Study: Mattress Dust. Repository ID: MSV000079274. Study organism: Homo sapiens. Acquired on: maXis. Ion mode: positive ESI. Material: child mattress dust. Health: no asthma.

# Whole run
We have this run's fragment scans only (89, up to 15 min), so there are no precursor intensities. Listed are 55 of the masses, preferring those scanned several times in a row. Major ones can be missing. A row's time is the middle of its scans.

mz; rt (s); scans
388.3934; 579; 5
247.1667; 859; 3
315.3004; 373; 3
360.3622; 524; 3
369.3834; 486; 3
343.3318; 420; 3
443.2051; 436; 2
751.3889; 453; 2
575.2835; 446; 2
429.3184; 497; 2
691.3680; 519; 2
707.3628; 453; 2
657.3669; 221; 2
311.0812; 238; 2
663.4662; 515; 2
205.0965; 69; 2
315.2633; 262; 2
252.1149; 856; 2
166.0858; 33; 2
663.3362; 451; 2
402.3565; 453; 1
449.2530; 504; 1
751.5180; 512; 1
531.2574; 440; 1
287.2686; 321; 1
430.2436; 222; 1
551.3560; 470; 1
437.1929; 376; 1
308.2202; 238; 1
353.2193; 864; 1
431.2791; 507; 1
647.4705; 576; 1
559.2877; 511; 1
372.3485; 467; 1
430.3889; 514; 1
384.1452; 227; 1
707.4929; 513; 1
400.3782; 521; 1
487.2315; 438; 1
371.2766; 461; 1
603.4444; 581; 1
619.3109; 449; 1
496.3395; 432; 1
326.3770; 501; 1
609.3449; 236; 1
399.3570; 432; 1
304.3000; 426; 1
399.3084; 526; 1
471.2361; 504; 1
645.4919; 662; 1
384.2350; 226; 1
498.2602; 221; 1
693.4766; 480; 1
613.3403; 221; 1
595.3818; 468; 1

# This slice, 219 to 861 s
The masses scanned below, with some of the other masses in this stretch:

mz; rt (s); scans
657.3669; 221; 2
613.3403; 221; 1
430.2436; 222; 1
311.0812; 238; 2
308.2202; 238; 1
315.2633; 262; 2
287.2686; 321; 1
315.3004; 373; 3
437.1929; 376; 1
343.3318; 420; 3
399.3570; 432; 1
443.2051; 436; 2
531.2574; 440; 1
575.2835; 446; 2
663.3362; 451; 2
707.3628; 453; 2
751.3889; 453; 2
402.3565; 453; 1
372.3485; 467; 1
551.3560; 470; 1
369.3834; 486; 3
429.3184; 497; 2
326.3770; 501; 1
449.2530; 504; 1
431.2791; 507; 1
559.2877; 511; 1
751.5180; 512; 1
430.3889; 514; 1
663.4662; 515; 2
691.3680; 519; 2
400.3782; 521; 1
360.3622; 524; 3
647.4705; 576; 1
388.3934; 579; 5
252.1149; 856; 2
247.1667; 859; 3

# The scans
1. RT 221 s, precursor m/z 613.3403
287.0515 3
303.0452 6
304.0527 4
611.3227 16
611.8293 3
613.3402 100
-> Composition C26H54NaO14+; not identified further. This ion alone may not settle the call.

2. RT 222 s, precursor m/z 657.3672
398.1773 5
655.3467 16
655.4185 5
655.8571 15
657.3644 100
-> Composition C28H58NaO15+; not identified further. This ion alone may not settle the call.

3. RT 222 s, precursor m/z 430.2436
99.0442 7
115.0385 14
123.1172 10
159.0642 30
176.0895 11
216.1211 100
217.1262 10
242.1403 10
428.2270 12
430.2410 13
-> [M+H]+ of C21H35NO8, probably COC(=O)CCC(=O)OCCN1C(C)(C)CC(OC(=O)CCC(=O)OC)CC1(C)C. Estimated probability 0.77. Likely class: Carboxylic acids and derivatives.
Peak assignments: 99.0442: C5H7O2+; 115.0385: C5H7O3+ from *C(=O)CCC(=O)OC; 123.1172: C9H15+; 159.0642: C7H11O4+ from *CCOC(=O)CCC(=O)OC; 216.1211: C10H18NO4+; 242.1403: C12H20NO4+; 430.2410: C21H36NO8+ precursor
Candidates for C21H35NO8 [M+H]+, with the chance of each: COC(=O)CCC(=O)OCCN1C(C)(C)CC(OC(=O)CCC(=O)OC)CC1(C)C 0.77; none of these 0.23

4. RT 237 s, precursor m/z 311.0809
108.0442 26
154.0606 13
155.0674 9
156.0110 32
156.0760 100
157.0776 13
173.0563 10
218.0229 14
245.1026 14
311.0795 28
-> [M+H]+ of C12H14N4O4S, probably Sulfadimethoxine, COc1cc(NS(=O)(=O)c2ccc(N)cc2)nc(OC)n1. Estimated probability 0.78. Likely class: Benzene and substituted derivatives.
Peak assignments: 108.0442: C6H6NO+; 154.0606: C6H8N3O2+ from *Nc1cc(OC)nc(OC)n1; 156.0110: C6H6NO2S+ from *S(=O)(=O)c1ccc(N)cc1; 156.0760: C6H10N3O2+ from *Nc1cc(OC)nc(OC)n1; 173.0563: C6H9N2O4+; 218.0229: C6H8N3O4S+ from *S(=O)(=O)Nc1cc(OC)nc(OC)n1; 245.1026: C12H13N4O2+ (loss of H2O2S); 311.0795: C12H15N4O4S+ precursor
Candidates for C12H14N4O4S [M+H]+, with the chance of each: Sulfadimethoxine, COc1cc(NS(=O)(=O)c2ccc(N)cc2)nc(OC)n1 0.78; sulphamoprine, COc1cc(OC)nc(NS(=O)(=O)c2ccc(N)cc2)n1 0.09; Sulfadoxine, COc1ncnc(NS(=O)(=O)c2ccc(N)cc2)c1OC 0.05; none of these 0.08

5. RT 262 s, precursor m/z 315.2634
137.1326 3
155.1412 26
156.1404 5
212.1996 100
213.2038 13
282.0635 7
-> Tentatively 2-[3-(decanoylamino)propyl-dimethylazaniumyl]acetate, CCCCCCCCCC(=O)NCCC[N+](C)(C)CC(=O)[O-] (C17H34N2O3, [M+H]+). Estimated probability 0.53.
Peak assignments: 155.1412: C10H19O+; 212.1996: C13H26NO+
Candidates for C17H34N2O3 [M+H]+, with the chance of each: 2-[3-(decanoylamino)propyl-dimethylazaniumyl]acetate, CCCCCCCCCC(=O)NCCC[N+](C)(C)CC(=O)[O-] 0.53; none of these 0.47

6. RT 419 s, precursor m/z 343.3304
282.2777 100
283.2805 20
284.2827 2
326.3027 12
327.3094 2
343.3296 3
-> Ion C20H43N2O2+, likely [M+H]+ of C20H42N2O2; structure open. Estimated probability 0.99.
Peak assignments: 282.2777: C18H36NO+ (loss of C2H7NO); 326.3027: C20H40NO2+ (loss of NH3); 343.3296: C20H43N2O2+ precursor

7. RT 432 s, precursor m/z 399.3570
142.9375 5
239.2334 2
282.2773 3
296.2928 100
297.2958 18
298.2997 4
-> Likely pendecamaine, CCCCCCCCCCCCCCCC(=O)NCCC[N+](C)(C)CC(=O)[O-] or a close isomer (C23H46N2O3, [M+H]+). Estimated probability 0.80. Likely class: Carboxylic acids and derivatives.
Peak assignments: 296.2928: C19H38NO+

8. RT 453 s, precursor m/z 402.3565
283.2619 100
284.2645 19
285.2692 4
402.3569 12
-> Likely 2-hexadecanoyloxyethyl-bis(2-hydroxyethyl)-methylazanium, CCCCCCCCCCCCCCCC(=O)OCC[N+](C)(CCO)CCO or a close isomer (C23H48NO4, [M]+). Estimated probability 0.70.
Peak assignments: 283.2619: C18H35O2+; 402.3569: C23H48NO4+ precursor

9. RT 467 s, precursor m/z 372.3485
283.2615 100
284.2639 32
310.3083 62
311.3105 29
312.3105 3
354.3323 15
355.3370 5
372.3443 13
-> Ion C22H46NO3+, likely [M+H]+ of C22H45NO3; structure open. Estimated probability 0.82.
Peak assignments: 283.2615: C18H35O2+ (loss of C4H11NO); 310.3083: C20H40NO+ (loss of C2H6O2); 354.3323: C22H44NO2+ (loss of H2O); 372.3443: C22H46NO3+ precursor
Candidates for C22H46NO3 [M]+, with the chance of each: 2-hexadecanoyloxyethyl-(2-hydroxyethyl)-dimethylazanium, CCCCCCCCCCCCCCCC(=O)OCC[N+](C)(C)CCO 0.11; none of these 0.89

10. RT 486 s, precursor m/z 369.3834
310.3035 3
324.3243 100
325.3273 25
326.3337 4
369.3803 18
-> Likely Stearamidopropyl dimethylamine, CCCCCCCCCCCCCCCCCC(=O)NCCCN(C)C or a close isomer (C23H48N2O, [M+H]+). Estimated probability 0.80.
Peak assignments: 324.3243: C21H42NO+ (loss of C2H7N); 369.3803: C23H49N2O+ precursor

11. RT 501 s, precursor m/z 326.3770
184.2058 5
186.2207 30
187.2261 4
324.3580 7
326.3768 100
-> Tentatively Didecyl-dimethylammonium, CCCCCCCCCC[N+](C)(C)CCCCCCCCCC or a related isomer (C22H48N, [M]+). Estimated probability 0.58.
Peak assignments: 184.2058: C12H26N+; 186.2207: C12H28N+; 326.3768: C22H48N+ precursor

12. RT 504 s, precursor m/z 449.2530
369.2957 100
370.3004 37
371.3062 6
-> Likely 2-[2-(2-tetradecoxyethoxy)ethoxy]ethyl hydrogen sulfate, CCCCCCCCCCCCCCOCCOCCOCCOS(=O)(=O)O or a close isomer (C20H42O7S, [M+Na]+). Estimated probability 0.79. Likely class: Organic sulfuric acids and derivatives.
Peak assignments: 369.2957: C20H42NaO4+ (loss of SO3)

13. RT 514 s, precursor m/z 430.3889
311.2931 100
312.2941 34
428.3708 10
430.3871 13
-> Tentatively bis(2-hydroxyethyl)-methyl-(2-octadecanoyloxyethyl)azanium, CCCCCCCCCCCCCCCCCC(=O)OCC[N+](C)(CCO)CCO or a related isomer (C25H52NO4, [M]+). Estimated probability 0.62.
Peak assignments: 311.2931: C20H39O2+; 430.3871: C25H52NO4+ precursor

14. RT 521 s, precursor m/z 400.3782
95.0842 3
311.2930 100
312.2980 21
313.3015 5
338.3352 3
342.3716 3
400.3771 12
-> Tentatively 2-hydroxyethyl-dimethyl-(2-octadecanoyloxyethyl)azanium, CCCCCCCCCCCCCCCCCC(=O)OCC[N+](C)(C)CCO or a related isomer (C24H50NO3, [M]+). Estimated probability 0.59.
Peak assignments: 311.2930: C20H39O2+ (loss of C4H11NO); 400.3771: C24H50NO3+ precursor

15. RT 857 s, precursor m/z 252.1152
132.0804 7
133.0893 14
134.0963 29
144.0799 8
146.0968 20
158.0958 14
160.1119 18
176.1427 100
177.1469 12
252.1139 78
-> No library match. Ranked ion formulas (unconfirmed): C14H19ClNO+ 0.33; C12H18N3OS+ 0.14.

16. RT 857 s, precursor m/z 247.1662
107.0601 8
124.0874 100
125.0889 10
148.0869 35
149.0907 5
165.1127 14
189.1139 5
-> Ion formula probably C12H19N6+. Estimated probability 0.74.
Peak assignments: 107.0601: C6H7N2+; 124.0874: C6H10N3+; 148.0869: C8H10N3+ (loss of C4H9N3); 165.1127: C8H13N4+ (loss of C4H6N2); 189.1139: C10H13N4+ (loss of C2H6N2)

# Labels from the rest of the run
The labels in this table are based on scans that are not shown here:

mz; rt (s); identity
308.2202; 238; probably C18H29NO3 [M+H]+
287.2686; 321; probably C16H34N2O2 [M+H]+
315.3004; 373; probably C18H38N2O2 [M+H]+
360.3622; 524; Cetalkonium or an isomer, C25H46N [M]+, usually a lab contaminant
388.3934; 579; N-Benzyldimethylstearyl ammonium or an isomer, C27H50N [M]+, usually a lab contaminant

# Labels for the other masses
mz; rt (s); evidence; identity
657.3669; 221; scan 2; probably C28H58NaO15+
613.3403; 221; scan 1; probably C26H54NaO14+
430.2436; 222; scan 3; likely COC(=O)CCC(=O)OCCN1C(C)(C)CC(OC(=O)CCC(=O)OC)CC1(C)C, C21H35NO8 [M+H]+, usually a lab contaminant
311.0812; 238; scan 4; likely Sulfadimethoxine, C12H14N4O4S [M+H]+, often an added standard
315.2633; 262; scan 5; tentatively 2-[3-(decanoylamino)propyl-dimethylazaniumyl]acetate, C17H34N2O3 [M+H]+, usually a lab contaminant
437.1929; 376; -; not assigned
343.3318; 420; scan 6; probably C20H42N2O2 [M+H]+
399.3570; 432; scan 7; likely pendecamaine or an isomer, C23H46N2O3 [M+H]+, usually a lab contaminant
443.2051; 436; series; probably a PEG-type polymer or detergent, in a series 44.026 Da apart in neutral mass
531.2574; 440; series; probably a PEG-type polymer or detergent, in a series 44.026 Da apart in neutral mass
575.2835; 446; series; probably a PEG-type polymer or detergent, in a series 44.026 Da apart in neutral mass
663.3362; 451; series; probably a PEG-type polymer or detergent, in a series 44.026 Da apart in neutral mass
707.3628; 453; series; probably a PEG-type polymer or detergent, in a series 44.026 Da apart in neutral mass
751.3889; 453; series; probably a PEG-type polymer or detergent, in a series 44.026 Da apart in neutral mass
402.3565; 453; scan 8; likely 2-hexadecanoyloxyethyl-bis(2-hydroxyethyl)-methylazanium or an isomer, C23H48NO4 [M]+, usually a lab contaminant
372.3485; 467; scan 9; probably C22H45NO3 [M+H]+
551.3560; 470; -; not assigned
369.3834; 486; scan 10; likely Stearamidopropyl dimethylamine or an isomer, C23H48N2O [M+H]+, usually a lab contaminant
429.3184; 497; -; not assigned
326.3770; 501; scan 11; tentatively Didecyl-dimethylammonium or an isomer, C22H48N [M]+, usually a lab contaminant
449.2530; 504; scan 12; likely 2-[2-(2-tetradecoxyethoxy)ethoxy]ethyl hydrogen sulfate or an isomer, C20H42O7S [M+Na]+, usually a lab contaminant
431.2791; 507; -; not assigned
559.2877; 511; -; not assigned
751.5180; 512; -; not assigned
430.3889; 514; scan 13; tentatively bis(2-hydroxyethyl)-methyl-(2-octadecanoyloxyethyl)azanium or an isomer, C25H52NO4 [M]+, usually a lab contaminant
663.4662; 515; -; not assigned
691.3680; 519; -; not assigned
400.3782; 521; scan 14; tentatively 2-hydroxyethyl-dimethyl-(2-octadecanoyloxyethyl)azanium or an isomer, C24H50NO3 [M]+, usually a lab contaminant
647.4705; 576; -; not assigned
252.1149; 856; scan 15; not assigned
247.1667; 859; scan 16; tentatively C12H19N6+